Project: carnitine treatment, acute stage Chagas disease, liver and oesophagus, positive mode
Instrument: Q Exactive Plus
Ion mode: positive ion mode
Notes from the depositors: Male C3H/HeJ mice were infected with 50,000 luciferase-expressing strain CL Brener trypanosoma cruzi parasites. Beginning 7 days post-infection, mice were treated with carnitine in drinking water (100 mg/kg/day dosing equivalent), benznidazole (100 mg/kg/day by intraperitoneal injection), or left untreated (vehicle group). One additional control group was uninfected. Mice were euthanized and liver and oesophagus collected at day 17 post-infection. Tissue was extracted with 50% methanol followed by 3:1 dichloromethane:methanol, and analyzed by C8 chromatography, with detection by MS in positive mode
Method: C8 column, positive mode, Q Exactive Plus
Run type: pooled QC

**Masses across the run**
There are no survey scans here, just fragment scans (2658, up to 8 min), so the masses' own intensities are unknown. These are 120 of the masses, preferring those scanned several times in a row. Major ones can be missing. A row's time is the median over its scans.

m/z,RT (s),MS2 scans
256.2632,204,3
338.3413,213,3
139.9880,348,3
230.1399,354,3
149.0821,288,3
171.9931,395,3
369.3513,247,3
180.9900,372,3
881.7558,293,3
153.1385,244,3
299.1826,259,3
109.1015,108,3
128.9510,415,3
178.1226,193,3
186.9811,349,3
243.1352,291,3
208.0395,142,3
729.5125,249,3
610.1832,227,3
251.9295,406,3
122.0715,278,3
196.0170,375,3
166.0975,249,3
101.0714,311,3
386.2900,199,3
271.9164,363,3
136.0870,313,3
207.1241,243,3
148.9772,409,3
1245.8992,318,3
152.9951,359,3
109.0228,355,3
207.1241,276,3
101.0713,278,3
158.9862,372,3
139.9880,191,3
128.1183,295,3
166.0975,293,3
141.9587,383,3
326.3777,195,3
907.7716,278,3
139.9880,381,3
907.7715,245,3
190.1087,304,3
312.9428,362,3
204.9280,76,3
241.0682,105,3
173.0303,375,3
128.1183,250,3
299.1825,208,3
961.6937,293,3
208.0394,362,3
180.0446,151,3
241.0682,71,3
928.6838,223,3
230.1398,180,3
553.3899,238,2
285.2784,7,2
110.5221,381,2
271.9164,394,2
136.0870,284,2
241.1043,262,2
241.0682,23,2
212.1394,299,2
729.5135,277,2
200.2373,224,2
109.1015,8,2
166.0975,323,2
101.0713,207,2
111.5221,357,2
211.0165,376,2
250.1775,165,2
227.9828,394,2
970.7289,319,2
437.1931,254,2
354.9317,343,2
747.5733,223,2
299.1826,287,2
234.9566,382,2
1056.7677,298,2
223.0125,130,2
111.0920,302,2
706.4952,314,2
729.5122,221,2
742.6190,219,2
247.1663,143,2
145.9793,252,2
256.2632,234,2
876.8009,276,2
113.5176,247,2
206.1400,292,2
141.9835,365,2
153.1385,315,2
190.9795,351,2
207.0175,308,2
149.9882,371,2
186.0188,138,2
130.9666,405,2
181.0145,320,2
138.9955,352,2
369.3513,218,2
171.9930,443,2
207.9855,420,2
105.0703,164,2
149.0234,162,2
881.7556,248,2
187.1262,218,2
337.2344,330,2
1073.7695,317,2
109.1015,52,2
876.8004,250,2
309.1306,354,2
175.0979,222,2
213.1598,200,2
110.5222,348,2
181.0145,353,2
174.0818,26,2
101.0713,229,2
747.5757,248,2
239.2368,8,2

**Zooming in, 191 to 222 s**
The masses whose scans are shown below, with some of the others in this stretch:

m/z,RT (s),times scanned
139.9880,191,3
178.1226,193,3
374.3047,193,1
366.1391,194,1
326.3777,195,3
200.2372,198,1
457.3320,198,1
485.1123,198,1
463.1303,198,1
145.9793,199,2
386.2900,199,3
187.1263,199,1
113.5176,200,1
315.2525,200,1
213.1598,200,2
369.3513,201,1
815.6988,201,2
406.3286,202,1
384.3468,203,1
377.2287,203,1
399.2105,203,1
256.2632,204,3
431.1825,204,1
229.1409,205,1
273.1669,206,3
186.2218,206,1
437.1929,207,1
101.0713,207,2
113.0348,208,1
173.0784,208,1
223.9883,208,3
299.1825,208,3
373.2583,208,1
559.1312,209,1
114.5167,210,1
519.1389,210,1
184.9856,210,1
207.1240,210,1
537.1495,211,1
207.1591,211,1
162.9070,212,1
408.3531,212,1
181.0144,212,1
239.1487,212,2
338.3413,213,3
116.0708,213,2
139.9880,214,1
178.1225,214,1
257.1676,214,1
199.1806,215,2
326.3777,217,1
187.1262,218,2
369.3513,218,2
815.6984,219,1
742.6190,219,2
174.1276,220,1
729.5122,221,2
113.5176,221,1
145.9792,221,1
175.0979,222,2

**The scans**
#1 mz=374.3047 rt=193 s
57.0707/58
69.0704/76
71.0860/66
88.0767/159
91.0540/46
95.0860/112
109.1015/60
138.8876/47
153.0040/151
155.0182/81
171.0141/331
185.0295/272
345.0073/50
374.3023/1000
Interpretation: Ion formula probably C22H41NNaO2+. This ion alone may not settle the call.

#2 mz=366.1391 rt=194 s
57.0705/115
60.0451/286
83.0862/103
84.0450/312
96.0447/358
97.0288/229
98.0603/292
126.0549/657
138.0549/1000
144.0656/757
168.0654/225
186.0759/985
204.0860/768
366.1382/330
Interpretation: Ion formula C14H24NO10+; adduct and structure open. Likely class: Organooxygen compounds.
Peaks: 57.0705 C4H9+; 60.0451 C2H6NO+; 83.0862 C6H11+; 84.0450 C4H6NO+; 96.0447 C5H6NO+; 97.0288 C5H5O2+; 98.0603 C5H8NO+; 126.0549 C6H8NO2+; 138.0549 C7H8NO2+; 144.0656 C6H10NO3+; 168.0654 C8H10NO3+ loss of C6H14O7; 186.0759 C8H12NO4+ loss of C6H12O6; 204.0860 C8H14NO5+ loss of C6H10O5; 366.1382 C14H24NO10+ (precursor)

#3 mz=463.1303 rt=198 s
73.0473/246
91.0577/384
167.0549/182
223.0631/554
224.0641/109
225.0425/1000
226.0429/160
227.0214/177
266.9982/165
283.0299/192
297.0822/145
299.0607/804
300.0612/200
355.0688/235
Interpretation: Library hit: CC1CN(c2ccc(OC(F)(F)F)cc2)CC(C)N1S(=O)(=O)c1cccc2c1CC(C(=O)O)C2; C23H25F3N2O5S; [M+H-2H2O]+. A positional isomer or stereoisomer could give the same spectrum.
Peaks: 91.0577 C4H11S+; 283.0299 C15H9NO3S+•; 299.0607 C16H13NO3S+•; 355.0688 C19H10F3N2O2+

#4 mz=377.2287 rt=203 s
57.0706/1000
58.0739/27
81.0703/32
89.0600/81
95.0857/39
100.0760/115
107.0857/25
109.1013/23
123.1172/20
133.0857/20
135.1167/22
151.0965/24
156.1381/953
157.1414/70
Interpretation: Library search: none. Candidate ion formulas, none certain: C17H33N2O7+ 0.24. By mass alone: 156.1381 C9H18NO+, 100.0760 C5H10NO+, 89.0600 C4H9O2+, 57.0706 C4H9+.

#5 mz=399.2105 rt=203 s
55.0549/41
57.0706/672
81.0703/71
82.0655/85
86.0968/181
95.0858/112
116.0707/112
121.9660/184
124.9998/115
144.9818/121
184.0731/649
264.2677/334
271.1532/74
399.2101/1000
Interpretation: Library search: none. No confident formula. By mass alone: 116.0707 C5H10NO2+, 95.0858 C7H11+, 86.0968 C5H12N+, 82.0655 C5H8N+, 81.0703 C6H9+, 57.0706 C4H9+, 55.0549 C4H7+.

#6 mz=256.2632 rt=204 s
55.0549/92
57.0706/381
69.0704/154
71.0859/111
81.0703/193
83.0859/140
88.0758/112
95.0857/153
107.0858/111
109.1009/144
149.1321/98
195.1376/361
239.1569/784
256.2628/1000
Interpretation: Ion formula C16H34NO+; adduct and structure open.
Peaks: 55.0549 C4H7+; 57.0706 C4H9+ loss of C12H25NO; 69.0704 C5H9+ loss of C11H25NO; 71.0859 C5H11+ loss of C11H23NO; 81.0703 C6H9+; 83.0859 C6H11+ loss of C10H23NO; 88.0758 C4H10NO+ loss of C12H24; 95.0857 C7H11+; 107.0858 C8H11+; 109.1009 C8H13+; 256.2628 C16H34NO+ (precursor)

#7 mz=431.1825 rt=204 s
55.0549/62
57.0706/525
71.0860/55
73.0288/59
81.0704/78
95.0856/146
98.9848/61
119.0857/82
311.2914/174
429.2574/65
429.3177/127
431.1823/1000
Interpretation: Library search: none. No confident formula. By mass alone: 119.0857 C9H11+, 95.0856 C7H11+, 81.0704 C6H9+, 73.0288 C3H5O2+, 71.0860 C5H11+, 57.0706 C4H9+, 55.0549 C4H7+.

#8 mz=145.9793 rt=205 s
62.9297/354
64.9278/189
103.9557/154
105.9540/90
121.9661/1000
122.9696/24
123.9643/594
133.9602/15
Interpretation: Likely inorganic or metal-containing ion.

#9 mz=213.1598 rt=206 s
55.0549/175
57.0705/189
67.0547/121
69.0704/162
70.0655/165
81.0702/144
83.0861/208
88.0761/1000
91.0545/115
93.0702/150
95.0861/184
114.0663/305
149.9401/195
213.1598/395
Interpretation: C11H21N2O2+; most likely C11H20N2O2 as [M+H]+. No structure assigned.
Peaks: 55.0549 C4H7+ loss of C7H14N2O2; 57.0705 C4H9+ loss of C7H12N2O2; 67.0547 C5H7+ loss of C6H14N2O2; 69.0704 C5H9+ loss of C6H12N2O2; 70.0655 C4H8N+ loss of C7H13NO2; 81.0702 C6H9+ loss of C5H12N2O2; 83.0861 C6H11+ loss of C5H10N2O2; 88.0761 C4H10NO+ loss of C7H11NO; 91.0545 C7H7+; 93.0702 C7H9+ loss of C4H12N2O2; 95.0861 C7H11+ loss of C4H10N2O2; 213.1598 C11H21N2O2+ (precursor)

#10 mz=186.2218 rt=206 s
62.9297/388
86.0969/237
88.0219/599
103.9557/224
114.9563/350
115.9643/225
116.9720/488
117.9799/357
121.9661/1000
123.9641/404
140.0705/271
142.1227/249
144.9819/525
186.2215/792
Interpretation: Ion formula probably C12H28N+. Some main peaks are unassigned, so the spectrum may be mixed.

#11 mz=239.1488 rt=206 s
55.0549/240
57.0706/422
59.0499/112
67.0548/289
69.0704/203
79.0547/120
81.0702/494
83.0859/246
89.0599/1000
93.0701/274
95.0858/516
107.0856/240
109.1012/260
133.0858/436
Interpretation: C10H23O6+; most likely C10H22O6 as [M+H]+. No structure assigned.
Peaks: 55.0549 C4H7+; 57.0706 C4H9+ loss of C6H14O6; 59.0499 C3H7O+ loss of C7H16O5; 67.0548 C5H7+; 69.0704 C5H9+; 79.0547 C6H7+; 81.0702 C6H9+; 83.0859 C6H11+; 89.0599 C4H9O2+ loss of C6H14O4; 93.0701 C7H9+; 95.0858 C7H11+; 107.0856 C8H11+; 109.1012 C8H13+; 133.0858 C6H13O3+ loss of C4H10O3

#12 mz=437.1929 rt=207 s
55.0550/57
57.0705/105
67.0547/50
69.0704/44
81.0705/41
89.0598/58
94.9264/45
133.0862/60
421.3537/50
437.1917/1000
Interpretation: Ion formula probably C24H30NaO6+.
Peaks: 55.0550 C4H7+; 57.0705 C4H9+; 67.0547 C5H7+; 69.0704 C5H9+; 81.0705 C6H9+; 437.1917 C24H30NaO6+ (precursor)

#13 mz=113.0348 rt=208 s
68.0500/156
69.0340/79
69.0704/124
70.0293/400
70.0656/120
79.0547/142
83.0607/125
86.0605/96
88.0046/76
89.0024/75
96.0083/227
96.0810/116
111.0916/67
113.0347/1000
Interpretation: C4H5N2O2+; most likely C4H4N2O2 as [M+H]+. No structure assigned.

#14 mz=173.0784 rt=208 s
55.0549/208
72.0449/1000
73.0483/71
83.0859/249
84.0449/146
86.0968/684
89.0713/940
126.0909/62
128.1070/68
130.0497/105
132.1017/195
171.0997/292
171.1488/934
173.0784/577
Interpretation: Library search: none. No confident formula. By mass alone: 130.0497 C5H8NO3+.

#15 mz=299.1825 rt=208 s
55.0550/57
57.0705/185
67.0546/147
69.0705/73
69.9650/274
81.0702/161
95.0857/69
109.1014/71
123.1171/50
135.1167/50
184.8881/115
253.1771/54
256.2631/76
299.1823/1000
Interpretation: C14H28NaO5+; most likely C14H28O5 as [M+Na]+. No structure assigned.
Peaks: 55.0550 C4H7+; 57.0705 C4H9+; 67.0546 C5H7+; 69.0705 C5H9+; 81.0702 C6H9+; 95.0857 C7H11+; 109.1014 C8H13+; 123.1171 C9H15+; 135.1167 C10H15+; 253.1771 C13H26NaO3+ loss of CH2O2; 299.1823 C14H28NaO5+ (precursor)
Structure candidates for C14H28O5 [M+Na]+, most likely first: 10% 2,3,14-trihydroxytetradecanoic acid, O=C(O)C(O)C(O)CCCCCCCCCCCO; 90% something else

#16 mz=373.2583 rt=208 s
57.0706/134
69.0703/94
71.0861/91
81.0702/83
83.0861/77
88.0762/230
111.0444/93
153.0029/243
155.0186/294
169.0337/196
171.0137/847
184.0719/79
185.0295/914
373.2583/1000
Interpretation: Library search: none. No confident formula. By mass alone: 111.0444 C6H7O2+, 88.0762 C4H10NO+, 83.0861 C6H11+, 81.0702 C6H9+, 71.0861 C5H11+, 69.0703 C5H9+, 57.0706 C4H9+.

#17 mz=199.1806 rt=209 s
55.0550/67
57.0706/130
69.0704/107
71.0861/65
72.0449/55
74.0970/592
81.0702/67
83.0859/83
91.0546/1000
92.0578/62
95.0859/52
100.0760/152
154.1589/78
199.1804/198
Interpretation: Ion formula probably C11H23N2O+. This ion alone may not settle the call.
Peaks: 55.0550 C4H7+ loss of C7H16N2O; 57.0706 C4H9+ loss of C7H14N2O; 69.0704 C5H9+ loss of C6H14N2O; 71.0861 C5H11+ loss of C6H12N2O; 72.0449 C3H6NO+ loss of C8H17N; 74.0970 C4H12N+ loss of C7H11NO; 81.0702 C6H9+ loss of C5H14N2O; 83.0859 C6H11+ loss of C5H12N2O; 91.0546 C7H7+; 95.0859 C7H11+ loss of C4H12N2O; 100.0760 C5H10NO+ loss of C6H13N; 154.1589 C10H20N+ loss of CH3NO; 199.1804 C11H23N2O+ (precursor)

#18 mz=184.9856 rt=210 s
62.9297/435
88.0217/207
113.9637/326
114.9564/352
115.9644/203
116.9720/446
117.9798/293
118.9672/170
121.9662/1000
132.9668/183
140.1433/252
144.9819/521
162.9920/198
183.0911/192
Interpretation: Likely inorganic or metal-containing ion.

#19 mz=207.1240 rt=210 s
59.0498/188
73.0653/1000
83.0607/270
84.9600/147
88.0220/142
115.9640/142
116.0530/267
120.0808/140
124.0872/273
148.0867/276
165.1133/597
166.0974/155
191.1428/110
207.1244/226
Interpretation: Ion formula probably C10H15N4O+.
Peaks: 59.0498 C3H7O+ loss of C7H8N4; 73.0653 C4H9O+ loss of C6H6N4; 83.0607 C4H7N2+ loss of C6H8N2O; 120.0808 C8H10N+ loss of C2H5N3O; 124.0872 C6H10N3+ loss of C4H5NO; 148.0867 C8H10N3+ loss of C2H5NO; 165.1133 C8H13N4+ loss of C2H2O; 166.0974 C8H12N3O+ loss of C2H3N; 207.1244 C10H15N4O+ (precursor)

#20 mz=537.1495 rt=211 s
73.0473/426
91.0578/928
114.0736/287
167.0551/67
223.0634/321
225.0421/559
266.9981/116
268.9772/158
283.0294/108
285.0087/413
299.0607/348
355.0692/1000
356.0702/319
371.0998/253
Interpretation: Likely siloxane background ion.

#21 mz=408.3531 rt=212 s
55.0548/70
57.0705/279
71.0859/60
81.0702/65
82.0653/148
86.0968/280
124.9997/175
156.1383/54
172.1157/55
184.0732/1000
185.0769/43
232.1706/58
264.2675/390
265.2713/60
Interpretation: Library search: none. No confident formula. By mass alone: 156.1383 C9H18NO+, 86.0968 C5H12N+, 82.0653 C5H8N+, 81.0702 C6H9+, 71.0859 C5H11+, 57.0705 C4H9+, 55.0548 C4H7+.

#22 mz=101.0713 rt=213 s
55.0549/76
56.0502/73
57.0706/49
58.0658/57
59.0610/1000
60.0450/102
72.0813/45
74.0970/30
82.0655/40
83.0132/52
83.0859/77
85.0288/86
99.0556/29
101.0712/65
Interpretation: C4H9N2O+; most likely C4H8N2O as [M+H]+. No structure assigned. Likely class: Carboxylic acids and derivatives.
Peaks: 56.0502 C3H6N+ loss of CH3NO; 58.0658 C3H8N+ loss of HNCO; 59.0610 C2H7N2+ loss of C2H2O; 60.0450 C2H6NO+ loss of C2H3N; 101.0712 C4H9N2O+ (precursor)
Structure candidates for C4H8N2O [M+H]+, most likely first: 20% CC(=O)N(C)C=N (in silico); 80% something else

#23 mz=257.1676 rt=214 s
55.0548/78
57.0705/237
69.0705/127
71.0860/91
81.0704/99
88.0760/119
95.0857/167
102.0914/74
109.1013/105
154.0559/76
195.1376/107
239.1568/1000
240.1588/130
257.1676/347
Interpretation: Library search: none. Candidate ion formulas, none certain: C13H25N2OS+ 0.88. If right, neutral C13H24N2OS, [M+H]+. Under C13H25N2OS+: peaks explained: 239.1568 C13H23N2S+, 109.1013 C8H13+, 102.0914 C5H12NO+, 95.0857 C7H11+, 88.0760 C4H10NO+, 81.0704 C6H9+, 71.0860 C5H11+, 69.0705 C5H9+, 57.0705 C4H9+, 55.0548 C4H7+. Losses from the precursor: H2O to 239.1568.

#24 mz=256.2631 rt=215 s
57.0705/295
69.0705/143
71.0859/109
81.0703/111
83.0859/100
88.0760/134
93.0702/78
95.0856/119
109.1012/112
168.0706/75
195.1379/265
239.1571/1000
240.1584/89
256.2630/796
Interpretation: Ion formula C16H34NO+; adduct and structure open.

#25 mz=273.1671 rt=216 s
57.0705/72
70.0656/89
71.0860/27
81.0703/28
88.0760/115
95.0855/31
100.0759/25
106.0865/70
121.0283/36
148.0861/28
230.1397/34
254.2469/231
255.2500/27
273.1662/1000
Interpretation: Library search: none. No confident formula. By mass alone: 106.0865 C4H12NO2+, 100.0759 C5H10NO+, 95.0855 C7H11+, 88.0760 C4H10NO+, 81.0703 C6H9+, 71.0860 C5H11+, 70.0656 C4H8N+, 57.0705 C4H9+. Possible markers: 70.0656 (proline immonium).

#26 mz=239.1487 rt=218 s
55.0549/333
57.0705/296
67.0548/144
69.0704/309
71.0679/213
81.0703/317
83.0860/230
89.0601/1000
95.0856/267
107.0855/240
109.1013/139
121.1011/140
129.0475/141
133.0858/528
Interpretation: Ion formula probably C10H23O6+.
Peaks: 55.0549 C4H7+; 57.0705 C4H9+ loss of C6H14O6; 67.0548 C5H7+; 69.0704 C5H9+; 81.0703 C6H9+; 83.0860 C6H11+; 89.0601 C4H9O2+ loss of C6H14O4; 95.0856 C7H11+; 107.0855 C8H11+; 109.1013 C8H13+; 121.1011 C9H13+; 133.0858 C6H13O3+ loss of C4H10O3

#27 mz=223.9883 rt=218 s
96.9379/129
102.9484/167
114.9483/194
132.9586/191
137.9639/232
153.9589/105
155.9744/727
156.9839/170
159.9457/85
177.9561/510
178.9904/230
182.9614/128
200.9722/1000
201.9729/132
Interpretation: Likely inorganic or metal-containing ion.

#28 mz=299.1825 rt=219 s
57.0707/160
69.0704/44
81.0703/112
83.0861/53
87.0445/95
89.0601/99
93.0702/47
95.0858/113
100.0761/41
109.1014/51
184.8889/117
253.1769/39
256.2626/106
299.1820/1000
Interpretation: C14H28NaO5+; most likely C14H28O5 as [M+Na]+. No structure assigned.
Peaks: 57.0707 C4H9+; 69.0704 C5H9+; 81.0703 C6H9+; 83.0861 C6H11+; 87.0445 C4H7O2+; 89.0601 C4H9O2+; 93.0702 C7H9+; 95.0858 C7H11+; 109.1014 C8H13+; 253.1769 C13H26NaO3+ loss of CH2O2; 299.1820 C14H28NaO5+ (precursor)
Structure candidates for C14H28O5 [M+Na]+, most likely first: 10% 2,3,14-trihydroxytetradecanoic acid, O=C(O)C(O)C(O)CCCCCCCCCCCO; 90% something else

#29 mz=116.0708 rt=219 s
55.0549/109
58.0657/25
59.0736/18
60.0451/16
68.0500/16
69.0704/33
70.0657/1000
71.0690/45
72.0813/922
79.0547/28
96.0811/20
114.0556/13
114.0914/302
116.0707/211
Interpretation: Tentatively Proline, O=C(O)C1CCCN1 (C5H9NO2, [M+H]+). Likely class: Carboxylic acids and derivatives.
Peaks: 55.0549 C4H7+ loss of CH3NO2; 70.0657 C4H8N+ loss of CH2O2; 72.0813 C4H10N+ loss of CO2; 116.0707 C5H10NO2+ (precursor)
Structure candidates for C5H9NO2 [M+H]+, most likely first: 67% Proline, O=C(O)C1CCCN1; 4% 2-imino-3-methylbutanoic acid, CC(C)C(=N)C(=O)O; 3% 2-(prop-1-enylamino)acetic acid, CC=CNCC(=O)O; 26% something else

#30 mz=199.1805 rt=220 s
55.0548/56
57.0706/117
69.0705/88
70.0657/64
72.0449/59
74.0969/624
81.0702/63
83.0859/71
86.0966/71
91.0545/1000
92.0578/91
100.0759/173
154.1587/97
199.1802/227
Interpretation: Ion formula probably C11H23N2O+. The call may need more than this one scan.
Peaks: 55.0548 C4H7+ loss of C7H16N2O; 57.0706 C4H9+ loss of C7H14N2O; 69.0705 C5H9+ loss of C6H14N2O; 70.0657 C4H8N+ loss of C7H15NO; 72.0449 C3H6NO+ loss of C8H17N; 74.0969 C4H12N+ loss of C7H11NO; 81.0702 C6H9+ loss of C5H14N2O; 83.0859 C6H11+ loss of C5H12N2O; 86.0966 C5H12N+ loss of C6H11NO; 91.0545 C7H7+; 100.0759 C5H10NO+ loss of C6H13N; 154.1587 C10H20N+ loss of CH3NO; 199.1802 C11H23N2O+ (precursor)
Structure candidates for C11H22N2O [M+H]+, most likely first: 14% 3-cyclohexyl-1,1-diethylurea, CCN(CC)C(=O)NC1CCCCC1; 86% something else

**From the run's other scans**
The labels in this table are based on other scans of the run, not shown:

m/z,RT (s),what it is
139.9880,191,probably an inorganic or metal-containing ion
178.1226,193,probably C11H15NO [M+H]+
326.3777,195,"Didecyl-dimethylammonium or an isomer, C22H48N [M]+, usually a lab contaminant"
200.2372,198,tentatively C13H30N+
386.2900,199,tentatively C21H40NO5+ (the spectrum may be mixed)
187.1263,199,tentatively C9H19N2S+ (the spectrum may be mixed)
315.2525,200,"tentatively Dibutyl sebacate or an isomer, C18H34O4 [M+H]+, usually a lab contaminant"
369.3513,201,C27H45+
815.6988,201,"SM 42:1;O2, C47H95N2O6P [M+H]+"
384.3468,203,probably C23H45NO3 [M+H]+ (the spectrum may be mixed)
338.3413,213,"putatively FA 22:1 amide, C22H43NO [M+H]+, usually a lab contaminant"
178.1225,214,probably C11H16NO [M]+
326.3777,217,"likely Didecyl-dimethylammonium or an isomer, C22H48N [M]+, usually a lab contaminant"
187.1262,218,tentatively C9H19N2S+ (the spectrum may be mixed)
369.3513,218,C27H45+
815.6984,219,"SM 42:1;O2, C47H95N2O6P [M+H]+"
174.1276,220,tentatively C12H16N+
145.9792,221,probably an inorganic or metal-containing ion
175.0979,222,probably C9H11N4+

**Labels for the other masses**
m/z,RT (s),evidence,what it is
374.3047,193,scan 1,tentatively C22H41NNaO2+
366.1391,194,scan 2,C14H24NO10+
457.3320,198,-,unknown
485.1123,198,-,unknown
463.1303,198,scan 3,"putatively CC1CN(c2ccc(OC(F)(F)F)cc2)CC(C)N1S(=O)(=O)c1cccc2c1CC(C(=O)O)C2, C23H25F3N2O5S [M+H-2H2O]+"
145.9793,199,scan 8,probably an inorganic or metal-containing ion
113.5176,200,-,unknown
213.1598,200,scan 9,probably C11H20N2O2 [M+H]+
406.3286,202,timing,probably [M+Na]+ of the molecule that gives 384.3468 (C23H45NO3)
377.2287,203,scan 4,unknown
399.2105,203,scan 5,unknown
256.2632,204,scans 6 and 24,C16H34NO+
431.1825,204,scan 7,unknown
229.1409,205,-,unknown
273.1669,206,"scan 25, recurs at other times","unknown (perhaps background, or a peak's tail)"
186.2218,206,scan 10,tentatively C12H28N+ (the spectrum may be mixed)
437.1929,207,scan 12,tentatively C24H30NaO6+
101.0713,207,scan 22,probably C4H8N2O [M+H]+
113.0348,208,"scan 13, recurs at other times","probably C4H4N2O2 [M+H]+ (perhaps background, or a peak's tail)"
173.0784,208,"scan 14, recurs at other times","unknown (perhaps background, or a peak's tail)"
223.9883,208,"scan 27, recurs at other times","probably an inorganic or metal-containing ion (perhaps background, or a peak's tail)"
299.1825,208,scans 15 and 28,probably C14H28O5 [M+Na]+
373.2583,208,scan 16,unknown
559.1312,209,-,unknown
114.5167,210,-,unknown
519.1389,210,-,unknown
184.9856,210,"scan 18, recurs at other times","probably an inorganic or metal-containing ion (perhaps background, or a peak's tail)"
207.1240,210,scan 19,tentatively C10H15N4O+
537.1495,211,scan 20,probably a siloxane background ion
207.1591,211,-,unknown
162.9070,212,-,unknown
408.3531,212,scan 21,unknown
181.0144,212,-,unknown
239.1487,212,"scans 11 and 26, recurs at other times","probably C10H22O6 [M+H]+ (perhaps background, or a peak's tail)"
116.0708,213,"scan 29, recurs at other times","tentatively Proline, C5H9NO2 [M+H]+ (perhaps background, or a peak's tail)"
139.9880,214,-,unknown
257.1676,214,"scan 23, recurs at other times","unknown (perhaps background, or a peak's tail)"
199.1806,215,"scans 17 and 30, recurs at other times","tentatively C11H23N2O+ (perhaps background, or a peak's tail)"
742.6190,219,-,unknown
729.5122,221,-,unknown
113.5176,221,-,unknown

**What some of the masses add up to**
- At 203 s, 2 masses probably come from one molecule, C23H45NO3: 384.3468 [M+H]+ and 406.3286 [M+Na]+.